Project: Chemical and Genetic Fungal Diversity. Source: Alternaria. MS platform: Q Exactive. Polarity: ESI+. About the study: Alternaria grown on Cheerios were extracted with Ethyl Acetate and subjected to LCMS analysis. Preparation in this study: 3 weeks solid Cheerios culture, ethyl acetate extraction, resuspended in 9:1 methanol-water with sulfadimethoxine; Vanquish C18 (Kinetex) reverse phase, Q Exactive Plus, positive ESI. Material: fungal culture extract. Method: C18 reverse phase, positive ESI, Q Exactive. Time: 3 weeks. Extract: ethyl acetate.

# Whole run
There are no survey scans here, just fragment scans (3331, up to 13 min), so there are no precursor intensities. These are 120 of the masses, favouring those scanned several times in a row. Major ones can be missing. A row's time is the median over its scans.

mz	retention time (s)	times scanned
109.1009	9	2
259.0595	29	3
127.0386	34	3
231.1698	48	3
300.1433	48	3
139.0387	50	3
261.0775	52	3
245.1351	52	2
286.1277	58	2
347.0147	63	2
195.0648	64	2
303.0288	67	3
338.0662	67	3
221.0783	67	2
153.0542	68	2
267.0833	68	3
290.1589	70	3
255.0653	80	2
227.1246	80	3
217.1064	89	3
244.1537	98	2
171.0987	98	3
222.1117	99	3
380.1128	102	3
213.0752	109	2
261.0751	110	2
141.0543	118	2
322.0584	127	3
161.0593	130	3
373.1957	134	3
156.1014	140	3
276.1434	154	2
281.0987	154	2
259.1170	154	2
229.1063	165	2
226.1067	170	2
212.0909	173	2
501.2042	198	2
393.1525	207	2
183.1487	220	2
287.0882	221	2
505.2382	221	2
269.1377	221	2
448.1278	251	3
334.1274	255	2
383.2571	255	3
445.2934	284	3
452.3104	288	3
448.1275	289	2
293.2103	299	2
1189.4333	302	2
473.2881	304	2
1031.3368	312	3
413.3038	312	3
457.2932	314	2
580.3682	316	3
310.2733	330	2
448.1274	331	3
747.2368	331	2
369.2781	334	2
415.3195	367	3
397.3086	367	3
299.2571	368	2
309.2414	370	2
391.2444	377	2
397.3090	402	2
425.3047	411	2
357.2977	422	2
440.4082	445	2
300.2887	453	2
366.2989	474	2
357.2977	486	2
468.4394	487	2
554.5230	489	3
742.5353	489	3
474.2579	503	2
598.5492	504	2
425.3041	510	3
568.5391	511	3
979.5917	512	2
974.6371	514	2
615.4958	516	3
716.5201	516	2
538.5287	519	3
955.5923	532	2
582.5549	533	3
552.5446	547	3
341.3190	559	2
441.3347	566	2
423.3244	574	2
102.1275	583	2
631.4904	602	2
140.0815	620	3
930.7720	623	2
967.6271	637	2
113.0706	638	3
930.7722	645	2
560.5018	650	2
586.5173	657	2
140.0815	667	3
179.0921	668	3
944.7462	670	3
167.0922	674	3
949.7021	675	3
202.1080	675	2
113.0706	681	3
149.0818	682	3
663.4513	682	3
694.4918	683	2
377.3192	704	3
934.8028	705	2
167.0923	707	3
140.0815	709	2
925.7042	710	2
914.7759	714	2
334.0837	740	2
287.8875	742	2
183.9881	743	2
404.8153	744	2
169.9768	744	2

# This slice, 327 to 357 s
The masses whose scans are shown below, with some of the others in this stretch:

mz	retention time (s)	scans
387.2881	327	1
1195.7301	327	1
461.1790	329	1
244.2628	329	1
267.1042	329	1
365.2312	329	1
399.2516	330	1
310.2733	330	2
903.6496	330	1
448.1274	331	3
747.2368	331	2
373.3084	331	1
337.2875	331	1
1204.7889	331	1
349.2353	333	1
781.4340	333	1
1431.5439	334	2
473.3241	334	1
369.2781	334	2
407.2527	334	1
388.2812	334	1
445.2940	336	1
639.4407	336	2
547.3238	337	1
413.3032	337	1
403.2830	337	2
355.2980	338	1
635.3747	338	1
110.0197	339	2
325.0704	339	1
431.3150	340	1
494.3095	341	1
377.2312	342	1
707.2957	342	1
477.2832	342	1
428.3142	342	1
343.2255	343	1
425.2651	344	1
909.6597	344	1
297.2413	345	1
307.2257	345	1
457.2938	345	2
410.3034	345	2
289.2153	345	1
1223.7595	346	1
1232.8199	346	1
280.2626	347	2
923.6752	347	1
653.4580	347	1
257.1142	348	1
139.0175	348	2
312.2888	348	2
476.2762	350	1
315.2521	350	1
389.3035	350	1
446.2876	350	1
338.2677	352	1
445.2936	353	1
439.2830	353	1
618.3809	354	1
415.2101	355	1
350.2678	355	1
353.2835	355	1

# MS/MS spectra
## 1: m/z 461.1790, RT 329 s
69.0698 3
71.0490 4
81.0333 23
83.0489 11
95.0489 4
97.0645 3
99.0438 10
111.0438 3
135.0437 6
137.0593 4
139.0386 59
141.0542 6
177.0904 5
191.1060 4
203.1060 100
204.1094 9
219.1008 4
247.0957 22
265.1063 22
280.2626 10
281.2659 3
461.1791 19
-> Tentative composition C24H29O9+. Estimated probability 0.78.
Peaks: 71.0490 C4H7O+; 81.0333 C5H5O+; 83.0489 C5H7O+; 95.0489 C6H7O+; 99.0438 C5H7O2+; 135.0437 C8H7O2+; 137.0593 C8H9O2+; 139.0386 C7H7O3+; 141.0542 C7H9O3+; 177.0904 C11H13O2+; 191.1060 C12H15O2+; 203.1060 C13H15O2+; 219.1008 C13H15O3+; 247.0957 C14H15O4+; 265.1063 C14H17O5+; 461.1791 C24H29O9+ (precursor)

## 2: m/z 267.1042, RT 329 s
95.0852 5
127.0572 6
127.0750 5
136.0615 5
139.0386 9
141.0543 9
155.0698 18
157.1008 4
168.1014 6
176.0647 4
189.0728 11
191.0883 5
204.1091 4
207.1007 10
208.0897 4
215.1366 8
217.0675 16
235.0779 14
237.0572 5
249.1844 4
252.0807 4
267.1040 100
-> Mass differences fit CH4O to 235.0779. Low-mass fragments fit 157.1008 C12H13+, 155.0698 C8H11O3+, 141.0543 C7H9O3+, 139.0386 C7H7O3+, 127.0750 C7H11O2+, 95.0852 C7H11+. Formula: undetermined. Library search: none.

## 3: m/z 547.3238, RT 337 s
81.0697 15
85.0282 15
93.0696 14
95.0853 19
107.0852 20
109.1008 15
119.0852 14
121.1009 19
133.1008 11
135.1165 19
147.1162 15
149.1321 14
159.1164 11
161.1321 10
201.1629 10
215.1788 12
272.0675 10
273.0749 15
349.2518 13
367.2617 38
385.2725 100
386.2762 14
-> Likely formula C31H46O8 ([M+H]+, ion C31H47O8+). Estimated probability 0.84.
Peaks: 81.0697 C6H9+; 85.0282 C4H5O2+; 93.0696 C7H9+; 95.0853 C7H11+; 107.0852 C8H11+; 109.1008 C8H13+; 119.0852 C9H11+; 133.1008 C10H13+; 135.1165 C10H15+; 147.1162 C11H15+; 149.1321 C11H17+; 159.1164 C12H15+; 161.1321 C12H17+; 201.1629 C15H21+; 215.1788 C16H23+; 273.0749 C15H13O5+; 349.2518 C25H33O+; 367.2617 C25H35O2+; 385.2725 C25H37O3+

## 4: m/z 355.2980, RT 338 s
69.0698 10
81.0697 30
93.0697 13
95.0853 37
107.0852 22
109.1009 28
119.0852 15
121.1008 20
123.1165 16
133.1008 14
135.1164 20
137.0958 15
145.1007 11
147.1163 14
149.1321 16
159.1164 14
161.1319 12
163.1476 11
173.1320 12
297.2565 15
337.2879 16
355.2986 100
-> The ion is C25H39O+. Estimated probability 1.00.
Peaks: 69.0698 C5H9+; 81.0697 C6H9+; 93.0697 C7H9+; 95.0853 C7H11+; 107.0852 C8H11+; 109.1009 C8H13+; 119.0852 C9H11+; 123.1165 C9H15+; 133.1008 C10H13+; 135.1164 C10H15+; 137.0958 C9H13O+; 145.1007 C11H13+; 147.1163 C11H15+; 149.1321 C11H17+; 159.1164 C12H15+; 161.1319 C12H17+; 163.1476 C12H19+; 173.1320 C13H17+; 297.2565 C22H33+ loss of C3H6O; 337.2879 C25H37+ loss of H2O; 355.2986 C25H39O+ (precursor)

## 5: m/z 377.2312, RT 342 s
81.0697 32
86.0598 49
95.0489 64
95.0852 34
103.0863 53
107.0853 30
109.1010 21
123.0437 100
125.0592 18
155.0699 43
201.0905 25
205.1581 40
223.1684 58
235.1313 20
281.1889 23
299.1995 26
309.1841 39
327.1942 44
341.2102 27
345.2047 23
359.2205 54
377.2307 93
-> Likely formula C22H32O5 ([M+H]+, ion C22H33O5+). Estimated probability 0.89. Likely class: Prenol lipids.
Peaks: 81.0697 C6H9+; 95.0489 C6H7O+; 95.0852 C7H11+; 107.0853 C8H11+; 109.1010 C8H13+; 123.0437 C7H7O2+; 125.0592 C7H9O2+; 155.0699 C8H11O3+; 201.0905 C13H13O2+; 205.1581 C14H21O+; 223.1684 C14H23O2+; 235.1313 C14H19O3+; 281.1889 C20H25O+; 299.1995 C20H27O2+ loss of C2H6O3; 309.1841 C21H25O2+; 327.1942 C21H27O3+; 341.2102 C22H29O3+ loss of 2 H2O; 345.2047 C21H29O4+ loss of CH4O; 359.2205 C22H31O4+ loss of H2O; 377.2307 C22H33O5+ (precursor)

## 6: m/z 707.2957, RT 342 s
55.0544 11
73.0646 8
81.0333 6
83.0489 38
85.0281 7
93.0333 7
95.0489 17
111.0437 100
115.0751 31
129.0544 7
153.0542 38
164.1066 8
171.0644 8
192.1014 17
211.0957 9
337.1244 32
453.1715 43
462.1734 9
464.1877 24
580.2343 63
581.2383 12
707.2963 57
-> Low-mass fragments fit 164.1066 C10H14NO+, 153.0542 C8H9O3+, 129.0544 C6H9O3+, 115.0751 C6H11O2+, 111.0437 C6H7O2+, 95.0489 C6H7O+, 93.0333 C6H5O+, 85.0281 C4H5O2+, 83.0489 C5H7O+, 81.0333 C5H5O+, 73.0646 C4H9O+, 55.0544 C4H7+. Formula candidates: C29H47N4O16+, score 0.37. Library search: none.

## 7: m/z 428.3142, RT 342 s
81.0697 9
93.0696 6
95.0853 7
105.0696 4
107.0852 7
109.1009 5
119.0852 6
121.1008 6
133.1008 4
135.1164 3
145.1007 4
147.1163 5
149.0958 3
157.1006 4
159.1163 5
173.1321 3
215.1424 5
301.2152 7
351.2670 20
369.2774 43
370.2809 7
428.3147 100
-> The ion is C27H42NO3+. Estimated probability 0.93.
Peaks: 81.0697 C6H9+; 93.0696 C7H9+; 95.0853 C7H11+; 105.0696 C8H9+; 107.0852 C8H11+; 109.1009 C8H13+; 119.0852 C9H11+; 133.1008 C10H13+; 135.1164 C10H15+; 145.1007 C11H13+; 147.1163 C11H15+; 149.0958 C10H13O+; 157.1006 C12H13+; 159.1163 C12H15+; 173.1321 C13H17+; 215.1424 C15H19O+; 301.2152 C20H29O2+; 351.2670 C25H35O+ loss of C2H7NO2; 369.2774 C25H37O2+ loss of C2H5NO; 428.3147 C27H42NO3+ (precursor)

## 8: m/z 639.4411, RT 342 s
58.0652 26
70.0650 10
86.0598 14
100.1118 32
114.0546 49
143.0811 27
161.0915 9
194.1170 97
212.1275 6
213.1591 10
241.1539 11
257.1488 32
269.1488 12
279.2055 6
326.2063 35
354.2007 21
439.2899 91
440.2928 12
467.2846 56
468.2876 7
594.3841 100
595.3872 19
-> [M+NH4]+ of C32H55N5O7; a weak lead is Homodestcardin, CCC(C)C1NC(=O)C2C(C)CCN2C(=O)C(CC(C)C)OC(=O)CCNC(=O)C(C)N(C)C(=O)C(C(C)CC)N(C)C1=O or something close to it. Estimated probability 0.50.
Peaks: 58.0652 C3H8N+; 70.0650 C4H8N+; 86.0598 C4H8NO+; 100.1118 C6H14N+; 114.0546 C5H8NO2+; 143.0811 C6H11N2O2+; 161.0915 C6H13N2O3+; 194.1170 C11H16NO2+; 212.1275 C11H18NO3+; 213.1591 C11H21N2O2+; 241.1539 C12H21N2O3+; 257.1488 C12H21N2O4+; 269.1488 C13H21N2O4+; 279.2055 C16H27N2O2+; 326.2063 C16H28N3O4+; 354.2007 C17H28N3O5+; 439.2899 C22H39N4O5+; 467.2846 C23H39N4O6+; 594.3841 C30H52N5O7+ loss of C2H7N

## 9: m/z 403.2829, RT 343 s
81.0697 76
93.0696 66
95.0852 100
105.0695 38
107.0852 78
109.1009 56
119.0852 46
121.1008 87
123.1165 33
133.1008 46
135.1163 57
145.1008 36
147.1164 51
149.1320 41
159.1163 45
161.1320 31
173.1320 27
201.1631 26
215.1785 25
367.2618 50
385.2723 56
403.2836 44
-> [M+H]+ of C25H38O4; best candidate, uncertain: terpestacin, CC1=CCC2(C)C(=O)C(O)=C(C(C)CO)C2CC=C(C)C(O)CCC(C)=CCC1. Estimated probability 0.51.
Ranked candidates for C25H38O4 [M+H]+: terpestacin, CC1=CCC2(C)C(=O)C(O)=C(C(C)CO)C2CC=C(C)C(O)CCC(C)=CCC1, p=0.51; other, p=0.49
Peaks: 81.0697 C6H9+; 93.0696 C7H9+; 95.0852 C7H11+; 105.0695 C8H9+; 107.0852 C8H11+; 109.1009 C8H13+; 119.0852 C9H11+; 123.1165 C9H15+; 133.1008 C10H13+; 135.1163 C10H15+; 145.1008 C11H13+; 147.1164 C11H15+; 149.1320 C11H17+; 159.1163 C12H15+; 161.1320 C12H17+; 173.1320 C13H17+; 201.1631 C15H21+; 215.1785 C16H23+; 367.2618 C25H35O2+ loss of 2 H2O; 385.2723 C25H37O3+ loss of H2O; 403.2836 C25H39O4+ (precursor)

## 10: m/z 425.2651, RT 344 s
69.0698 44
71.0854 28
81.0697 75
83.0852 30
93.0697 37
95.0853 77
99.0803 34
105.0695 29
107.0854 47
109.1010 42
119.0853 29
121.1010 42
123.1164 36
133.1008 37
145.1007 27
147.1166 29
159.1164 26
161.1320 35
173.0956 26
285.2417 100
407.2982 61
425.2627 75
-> Low-mass fragments fit 161.1320 C12H17+, 159.1164 C12H15+, 147.1166 C11H15+, 145.1007 C11H13+, 133.1008 C10H13+, 123.1164 C9H15+, 119.0853 C9H11+, 109.1010 C8H13+, 107.0854 C8H11+, 105.0695 C8H9+, 99.0803 C6H11O+, 95.0853 C7H11+, 93.0697 C7H9+, 83.0852 C6H11+, 81.0697 C6H9+, 71.0854 C5H11+, 69.0698 C5H9+. Formula candidates: C20H42O7P+, score 0.28. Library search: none.

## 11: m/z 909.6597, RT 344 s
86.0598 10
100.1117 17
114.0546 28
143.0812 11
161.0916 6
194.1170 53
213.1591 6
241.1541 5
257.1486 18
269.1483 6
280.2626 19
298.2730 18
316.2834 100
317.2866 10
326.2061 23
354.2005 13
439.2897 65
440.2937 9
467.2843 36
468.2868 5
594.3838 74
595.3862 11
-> Low-mass fragments fit 161.0916 C6H13N2O3+, 143.0812 C6H11N2O2+, 114.0546 C5H8NO2+, 100.1117 C6H14N+, 86.0598 C4H8NO+. Formula: undetermined. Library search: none.

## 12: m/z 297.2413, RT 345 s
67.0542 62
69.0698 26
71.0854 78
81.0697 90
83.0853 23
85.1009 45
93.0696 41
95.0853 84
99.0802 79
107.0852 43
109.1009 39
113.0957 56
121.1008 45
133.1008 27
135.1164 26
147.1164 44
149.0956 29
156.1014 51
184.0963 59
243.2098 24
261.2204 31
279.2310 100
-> Lipid FA 18:1;O2 (C18H34O4, [M+H-H2O]+), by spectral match. (fatty acid).
Peaks: 67.0542 C5H7+; 69.0698 C5H9+; 71.0854 C5H11+; 81.0697 C6H9+; 83.0853 C6H11+; 85.1009 C6H13+; 93.0696 C7H9+; 95.0853 C7H11+; 99.0802 C6H11O+; 107.0852 C8H11+; 109.1009 C8H13+; 113.0957 C7H13O+; 133.1008 C10H13+; 135.1164 C10H15+; 147.1164 C11H15+; 243.2098 C18H27+ loss of 3 H2O; 261.2204 C18H29O+ loss of 2 H2O; 279.2310 C18H31O2+ loss of H2O

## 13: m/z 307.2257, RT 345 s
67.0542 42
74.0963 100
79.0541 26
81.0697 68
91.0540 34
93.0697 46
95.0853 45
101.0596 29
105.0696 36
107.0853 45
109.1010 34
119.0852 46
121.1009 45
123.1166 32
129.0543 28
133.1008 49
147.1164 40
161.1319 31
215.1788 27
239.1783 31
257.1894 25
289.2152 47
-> The ion is C19H31O3+. Estimated probability 1.00.
Peaks: 67.0542 C5H7+; 79.0541 C6H7+; 81.0697 C6H9+; 91.0540 C7H7+; 93.0697 C7H9+; 95.0853 C7H11+; 101.0596 C5H9O2+; 105.0696 C8H9+; 107.0853 C8H11+; 109.1010 C8H13+; 119.0852 C9H11+; 123.1166 C9H15+; 129.0543 C6H9O3+; 133.1008 C10H13+; 147.1164 C11H15+; 161.1319 C12H17+; 215.1788 C16H23+ loss of C3H8O3; 239.1783 C18H23+; 257.1894 C18H25O+; 289.2152 C19H29O2+ loss of H2O

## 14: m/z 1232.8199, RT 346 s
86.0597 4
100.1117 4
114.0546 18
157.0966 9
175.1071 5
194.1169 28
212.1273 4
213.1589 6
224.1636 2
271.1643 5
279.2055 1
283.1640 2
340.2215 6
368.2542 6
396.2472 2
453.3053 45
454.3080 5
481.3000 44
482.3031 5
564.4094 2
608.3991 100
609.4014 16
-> Likely formula C31H53N5O7 ([2M+NH4]+, ion C62H110N11O14+). This ion alone may not settle the call. Estimated probability 0.91.
Peaks: 86.0597 C4H8NO+; 100.1117 C6H14N+; 114.0546 C5H8NO2+; 157.0966 C7H13N2O2+; 175.1071 C7H15N2O3+; 194.1169 C11H16NO2+; 213.1589 C11H21N2O2+; 271.1643 C13H23N2O4+; 340.2215 C17H30N3O4+

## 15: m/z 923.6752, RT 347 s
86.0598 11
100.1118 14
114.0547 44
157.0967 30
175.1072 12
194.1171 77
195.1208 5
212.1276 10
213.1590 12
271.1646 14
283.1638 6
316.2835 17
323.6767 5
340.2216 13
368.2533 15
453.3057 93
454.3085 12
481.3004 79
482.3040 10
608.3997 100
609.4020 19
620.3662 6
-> Low-mass fragments fit 157.0967 C7H13N2O2+, 114.0547 C5H8NO2+, 100.1118 C6H14N+, 86.0598 C4H8NO+. Formula: undetermined. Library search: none.

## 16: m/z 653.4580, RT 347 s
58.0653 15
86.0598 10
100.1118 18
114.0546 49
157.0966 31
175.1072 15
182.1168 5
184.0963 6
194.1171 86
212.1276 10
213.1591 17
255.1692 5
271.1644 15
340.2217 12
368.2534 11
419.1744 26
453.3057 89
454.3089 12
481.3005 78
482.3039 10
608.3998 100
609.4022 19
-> Tentative composition C33H61N6O7+. Estimated probability 0.55.
Peaks: 58.0653 C3H8N+; 86.0598 C4H8NO+; 100.1118 C6H14N+; 114.0546 C5H8NO2+; 157.0966 C7H13N2O2+; 175.1072 C7H15N2O3+; 182.1168 C10H16NO2+; 184.0963 C9H14NO3+; 194.1171 C11H16NO2+; 212.1276 C11H18NO3+; 213.1591 C11H21N2O2+; 255.1692 C13H23N2O3+; 271.1644 C13H23N2O4+; 340.2217 C17H30N3O4+; 368.2534 C19H34N3O4+; 453.3057 C23H41N4O5+; 481.3005 C24H41N4O6+; 608.3998 C31H54N5O7+ loss of C2H7N

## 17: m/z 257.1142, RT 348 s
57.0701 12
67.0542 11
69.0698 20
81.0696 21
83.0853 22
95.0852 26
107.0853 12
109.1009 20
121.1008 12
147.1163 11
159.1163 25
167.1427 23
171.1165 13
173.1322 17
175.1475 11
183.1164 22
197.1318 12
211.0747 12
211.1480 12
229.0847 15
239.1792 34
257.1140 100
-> Likely formula C14H18O3 ([M+Na]+, ion C14H18NaO3+). Estimated probability 0.79.
Ranked candidates for C14H18O3 [M+Na]+: Stiripentol, CC(C)(C)C(O)C=Cc1ccc2c(c1)OCO2, p=0.41; other, p=0.59
Peaks: 57.0701 C4H9+; 67.0542 C5H7+; 69.0698 C5H9+; 81.0696 C6H9+; 83.0853 C6H11+; 95.0852 C7H11+; 107.0853 C8H11+; 109.1009 C8H13+; 147.1163 C11H15+; 159.1163 C12H15+ loss of C2H3NaO3; 171.1165 C13H15+ loss of CH3NaO3; 173.1322 C13H17+ loss of CHNaO3; 183.1164 C14H15+; 257.1140 C14H18NaO3+ (precursor)

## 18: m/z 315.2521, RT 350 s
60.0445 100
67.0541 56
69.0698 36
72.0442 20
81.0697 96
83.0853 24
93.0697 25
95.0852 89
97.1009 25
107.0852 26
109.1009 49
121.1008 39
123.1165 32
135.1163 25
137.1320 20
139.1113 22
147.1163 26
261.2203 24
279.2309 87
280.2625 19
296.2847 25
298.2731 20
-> The ion is C18H35O4+. Estimated probability 1.00.
Peaks: 67.0541 C5H7+; 69.0698 C5H9+; 81.0697 C6H9+; 83.0853 C6H11+; 93.0697 C7H9+; 95.0852 C7H11+; 97.1009 C7H13+; 107.0852 C8H11+; 109.1009 C8H13+; 123.1165 C9H15+; 135.1163 C10H15+; 137.1320 C10H17+; 139.1113 C9H15O+; 147.1163 C11H15+; 261.2203 C18H29O+ loss of 3 H2O; 279.2309 C18H31O2+ loss of 2 H2O

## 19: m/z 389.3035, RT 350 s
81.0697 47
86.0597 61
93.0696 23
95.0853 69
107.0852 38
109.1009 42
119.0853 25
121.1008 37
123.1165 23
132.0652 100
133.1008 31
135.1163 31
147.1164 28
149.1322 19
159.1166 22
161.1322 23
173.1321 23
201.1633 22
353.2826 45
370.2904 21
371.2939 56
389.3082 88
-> Mass differences fit H2O to 371.2939, 2 H2O to 353.2826. Low-mass fragments fit 173.1321 C13H17+, 161.1322 C12H17+, 159.1166 C12H15+, 149.1322 C11H17+, 147.1164 C11H15+, 135.1163 C10H15+, 133.1008 C10H13+, 132.0652 C5H10NO3+, 123.1165 C9H15+, 119.0853 C9H11+, 109.1009 C8H13+, 107.0852 C8H11+, 95.0853 C7H11+, 93.0696 C7H9+, 86.0597 C4H8NO+, 81.0697 C6H9+. Formula: undetermined. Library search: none.

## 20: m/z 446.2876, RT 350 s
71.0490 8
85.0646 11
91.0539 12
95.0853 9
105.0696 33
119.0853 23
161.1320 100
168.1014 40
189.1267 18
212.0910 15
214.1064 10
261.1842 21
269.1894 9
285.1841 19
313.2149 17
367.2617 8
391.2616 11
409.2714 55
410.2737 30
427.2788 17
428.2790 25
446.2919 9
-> Likely formula C26H39NO5 ([M+H]+, ion C26H40NO5+). This scan alone may not settle the call. Estimated probability 0.86.
Peaks: 71.0490 C4H7O+; 85.0646 C5H9O+; 91.0539 C7H7+; 95.0853 C7H11+; 105.0696 C8H9+; 119.0853 C9H11+; 161.1320 C12H17+; 168.1014 C9H14NO2+; 189.1267 C13H17O+; 212.0910 C10H14NO4+; 214.1064 C10H16NO4+; 261.1842 C17H25O2+; 269.1894 C19H25O+; 285.1841 C19H25O2+; 313.2149 C21H29O2+; 367.2617 C25H35O2+ loss of CH5NO3; 428.2790 C26H38NO4+ loss of H2O; 446.2919 C26H40NO5+ (precursor)

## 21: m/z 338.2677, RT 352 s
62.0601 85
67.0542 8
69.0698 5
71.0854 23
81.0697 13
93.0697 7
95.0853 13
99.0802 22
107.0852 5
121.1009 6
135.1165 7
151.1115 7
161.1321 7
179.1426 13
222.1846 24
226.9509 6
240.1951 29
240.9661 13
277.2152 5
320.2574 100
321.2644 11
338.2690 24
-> Likely the lipid NAE 18:3;O (C20H35NO3, [M+H]+). Estimated probability 0.82.
Peaks: 62.0601 C2H8NO+; 67.0542 C5H7+; 69.0698 C5H9+; 71.0854 C5H11+; 81.0697 C6H9+; 93.0697 C7H9+; 95.0853 C7H11+; 99.0802 C6H11O+; 107.0852 C8H11+; 135.1165 C10H15+; 151.1115 C10H15O+; 161.1321 C12H17+; 179.1426 C12H19O+; 222.1846 C14H24NO+; 240.1951 C14H26NO2+ loss of C6H10O; 277.2152 C18H29O2+ loss of C2H7NO; 320.2574 C20H34NO2+ loss of H2O; 321.2644 C20H35NO2+•; 338.2690 C20H36NO3+ (precursor)

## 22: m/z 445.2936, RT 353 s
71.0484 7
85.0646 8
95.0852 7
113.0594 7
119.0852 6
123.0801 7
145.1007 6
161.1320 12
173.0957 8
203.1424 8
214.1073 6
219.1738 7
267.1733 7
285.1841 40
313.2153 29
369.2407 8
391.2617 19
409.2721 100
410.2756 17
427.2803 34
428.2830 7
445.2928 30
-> Likely formula C27H40O5 ([M+H]+, ion C27H41O5+). Estimated probability 0.89.
Peaks: 71.0484 C4H7O+; 85.0646 C5H9O+; 95.0852 C7H11+; 113.0594 C6H9O2+; 119.0852 C9H11+; 123.0801 C8H11O+; 145.1007 C11H13+; 161.1320 C12H17+; 173.0957 C12H13O+; 203.1424 C14H19O+; 219.1738 C15H23O+; 267.1733 C19H23O+; 285.1841 C19H25O2+; 313.2153 C21H29O2+; 369.2407 C24H33O3+ loss of C3H8O2; 391.2617 C27H35O2+ loss of 3 H2O; 409.2721 C27H37O3+ loss of 2 H2O; 445.2928 C27H41O5+ (precursor)

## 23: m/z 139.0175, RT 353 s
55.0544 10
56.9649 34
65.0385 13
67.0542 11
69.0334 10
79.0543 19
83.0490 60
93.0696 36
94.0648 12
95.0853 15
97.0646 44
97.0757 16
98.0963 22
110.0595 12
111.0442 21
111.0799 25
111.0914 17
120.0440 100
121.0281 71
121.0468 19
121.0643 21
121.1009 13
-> Low-mass fragments fit 65.0385 C5H5+, 55.0544 C4H7+. Formula: undetermined. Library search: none.

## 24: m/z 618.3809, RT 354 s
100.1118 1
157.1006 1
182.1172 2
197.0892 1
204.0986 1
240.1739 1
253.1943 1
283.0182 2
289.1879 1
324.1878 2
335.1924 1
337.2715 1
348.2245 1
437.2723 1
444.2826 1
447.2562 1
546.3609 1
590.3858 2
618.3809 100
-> Likely formula C30H53N5O7 ([M+Na]+, ion C30H53N5NaO7+). This scan alone may not settle the call. Estimated probability 0.73.
Ranked candidates for C30H53N5O7 [M+Na]+: Isariin B, CCCCCCC1CC(=O)NCC(=O)NC(C(C)C)C(=O)NC(CC(C)C)C(=O)NC(C)C(=O)NC(C(C)C)C(=O)O1, p=0.13; CCCCC(C)C1CC(=O)NCC(=O)NC(C(C)C)C(=O)NC(CC(C)C)C(=O)NC(C)C(=O)NC(C(C)C)C(=O)O1, p=0.07; other, p=0.80
Peaks: 100.1118 C6H14N+; 157.1006 C12H13+; 182.1172 C10H16NO2+; 197.0892 C7H14N2NaO3+; 204.0986 C10H15NNaO2+; 240.1739 C17H22N+; 253.1943 C19H25+; 289.1879 C15H26N2NaO2+; 437.2723 C20H38N4NaO5+; 444.2826 C23H39N3NaO4+; 447.2562 C21H36N4NaO5+; 546.3609 C27H49N5NaO5+ loss of C3H4O2; 590.3858 C29H53N5NaO6+ loss of CO; 618.3809 C30H53N5NaO7+ (precursor)

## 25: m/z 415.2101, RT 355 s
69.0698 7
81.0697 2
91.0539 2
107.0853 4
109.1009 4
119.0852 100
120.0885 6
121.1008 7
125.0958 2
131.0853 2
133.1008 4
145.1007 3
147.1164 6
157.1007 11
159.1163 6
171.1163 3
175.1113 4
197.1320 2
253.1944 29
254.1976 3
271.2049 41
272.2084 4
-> Tentative composition C24H31O6+. Estimated probability 0.81.
Peaks: 69.0698 C5H9+; 107.0853 C8H11+; 109.1009 C8H13+; 119.0852 C9H11+; 147.1164 C11H15+; 157.1007 C12H13+; 159.1163 C12H15+; 253.1944 C19H25+; 271.2049 C19H27O+

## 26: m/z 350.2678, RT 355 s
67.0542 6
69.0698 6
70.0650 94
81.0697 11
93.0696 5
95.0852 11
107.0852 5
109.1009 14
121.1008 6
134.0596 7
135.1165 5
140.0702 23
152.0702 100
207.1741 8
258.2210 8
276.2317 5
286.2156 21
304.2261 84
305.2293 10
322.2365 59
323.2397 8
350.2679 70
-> Likely formula C21H35NO3 ([M+H]+, ion C21H36NO3+). Estimated probability 0.77.
Peaks: 67.0542 C5H7+; 69.0698 C5H9+; 70.0650 C4H8N+; 81.0697 C6H9+; 93.0696 C7H9+; 95.0852 C7H11+; 107.0852 C8H11+; 109.1009 C8H13+; 134.0596 C8H8NO+; 135.1165 C10H15+; 140.0702 C7H10NO2+; 152.0702 C8H10NO2+; 207.1741 C14H23O+; 258.2210 C18H28N+ loss of C3H8O3; 276.2317 C18H30NO+ loss of C3H6O2; 286.2156 C19H28NO+; 304.2261 C19H30NO2+ loss of C2H6O; 322.2365 C19H32NO3+ loss of C2H4; 350.2679 C21H36NO3+ (precursor)

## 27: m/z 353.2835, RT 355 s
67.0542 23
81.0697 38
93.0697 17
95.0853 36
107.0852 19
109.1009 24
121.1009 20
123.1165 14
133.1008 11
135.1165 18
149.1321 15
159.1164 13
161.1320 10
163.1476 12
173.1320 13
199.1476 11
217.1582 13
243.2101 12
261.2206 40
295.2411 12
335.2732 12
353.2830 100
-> Tentative composition C25H37O+. This ion alone may not settle the call. Estimated probability 0.85.
Peaks: 67.0542 C5H7+; 81.0697 C6H9+; 93.0697 C7H9+; 95.0853 C7H11+; 107.0852 C8H11+; 109.1009 C8H13+; 123.1165 C9H15+; 133.1008 C10H13+; 135.1165 C10H15+; 149.1321 C11H17+; 159.1164 C12H15+; 161.1320 C12H17+; 163.1476 C12H19+; 173.1320 C13H17+; 199.1476 C15H19+; 217.1582 C15H21O+; 243.2101 C18H27+; 261.2206 C18H29O+ loss of C7H8; 295.2411 C22H31+ loss of C3H6O; 335.2732 C25H35+ loss of H2O; 353.2830 C25H37O+ (precursor)

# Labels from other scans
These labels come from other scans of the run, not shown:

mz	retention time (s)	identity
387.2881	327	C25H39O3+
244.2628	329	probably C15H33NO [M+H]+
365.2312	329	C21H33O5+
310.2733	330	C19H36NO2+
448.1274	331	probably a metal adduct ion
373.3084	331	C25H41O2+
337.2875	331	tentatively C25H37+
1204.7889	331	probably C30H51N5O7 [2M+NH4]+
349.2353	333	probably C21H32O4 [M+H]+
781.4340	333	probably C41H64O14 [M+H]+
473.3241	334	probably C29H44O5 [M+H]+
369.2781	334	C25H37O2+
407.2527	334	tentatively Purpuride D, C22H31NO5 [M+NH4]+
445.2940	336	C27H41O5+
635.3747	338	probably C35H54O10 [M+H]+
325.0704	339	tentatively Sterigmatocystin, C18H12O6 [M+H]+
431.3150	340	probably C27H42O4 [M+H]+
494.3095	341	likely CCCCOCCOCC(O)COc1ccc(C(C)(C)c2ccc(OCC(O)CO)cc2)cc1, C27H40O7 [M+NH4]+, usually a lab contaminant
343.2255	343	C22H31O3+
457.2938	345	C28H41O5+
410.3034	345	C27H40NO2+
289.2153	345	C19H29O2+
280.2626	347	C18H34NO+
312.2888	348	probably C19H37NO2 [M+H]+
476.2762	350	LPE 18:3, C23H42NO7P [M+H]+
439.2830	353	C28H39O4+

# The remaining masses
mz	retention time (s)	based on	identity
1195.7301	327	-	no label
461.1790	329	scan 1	tentatively C24H29O9+
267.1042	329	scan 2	no label
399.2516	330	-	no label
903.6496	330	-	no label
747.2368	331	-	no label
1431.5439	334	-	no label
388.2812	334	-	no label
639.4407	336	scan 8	tentatively Homodestcardin or an isomer, C32H55N5O7 [M+NH4]+
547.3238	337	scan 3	probably C31H46O8 [M+H]+
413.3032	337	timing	probably [M+H-H2O]+ of the molecule that gives 431.3150 (C27H42O4)
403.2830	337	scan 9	tentatively terpestacin, C25H38O4 [M+H]+
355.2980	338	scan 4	C25H39O+
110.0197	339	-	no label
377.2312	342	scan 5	probably C22H32O5 [M+H]+
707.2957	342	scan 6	no label
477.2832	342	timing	probably [M+H]+ of the molecule that gives 494.3095 (C27H40O7), usually a lab contaminant
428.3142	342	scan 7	C27H42NO3+
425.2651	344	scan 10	no label
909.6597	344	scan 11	no label
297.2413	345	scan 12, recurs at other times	putatively FA 18:1;O2, C18H34O4 [M+H-H2O]+ (perhaps background, or a peak's tail)
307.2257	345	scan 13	C19H31O3+
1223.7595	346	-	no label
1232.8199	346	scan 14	probably C31H53N5O7 [2M+NH4]+
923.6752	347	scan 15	no label
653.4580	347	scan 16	tentatively C33H61N6O7+
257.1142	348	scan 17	probably C14H18O3 [M+Na]+
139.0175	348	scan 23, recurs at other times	no label (perhaps background, or a peak's tail)
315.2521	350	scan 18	C18H35O4+
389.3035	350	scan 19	no label
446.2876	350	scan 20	probably C26H39NO5 [M+H]+
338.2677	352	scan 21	likely NAE 18:3;O, C20H35NO3 [M+H]+
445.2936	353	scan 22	probably C27H40O5 [M+H]+
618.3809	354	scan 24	probably C30H53N5O7 [M+Na]+
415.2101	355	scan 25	tentatively C24H31O6+
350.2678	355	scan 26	probably C21H35NO3 [M+H]+
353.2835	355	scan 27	tentatively C25H37O+

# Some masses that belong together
- At 340 s, 2 masses probably come from one molecule, C27H42O4: 431.3150 [M+H]+ and 413.3032 [M+H-H2O]+.
- At 341 s, 2 masses probably come from one molecule, likely CCCCOCCOCC(O)COc1ccc(C(C)(C)c2ccc(OCC(O)CO)cc2)cc1 (C27H40O7), usually a lab contaminant: 494.3095 [M+NH4]+ and 477.2832 [M+H]+.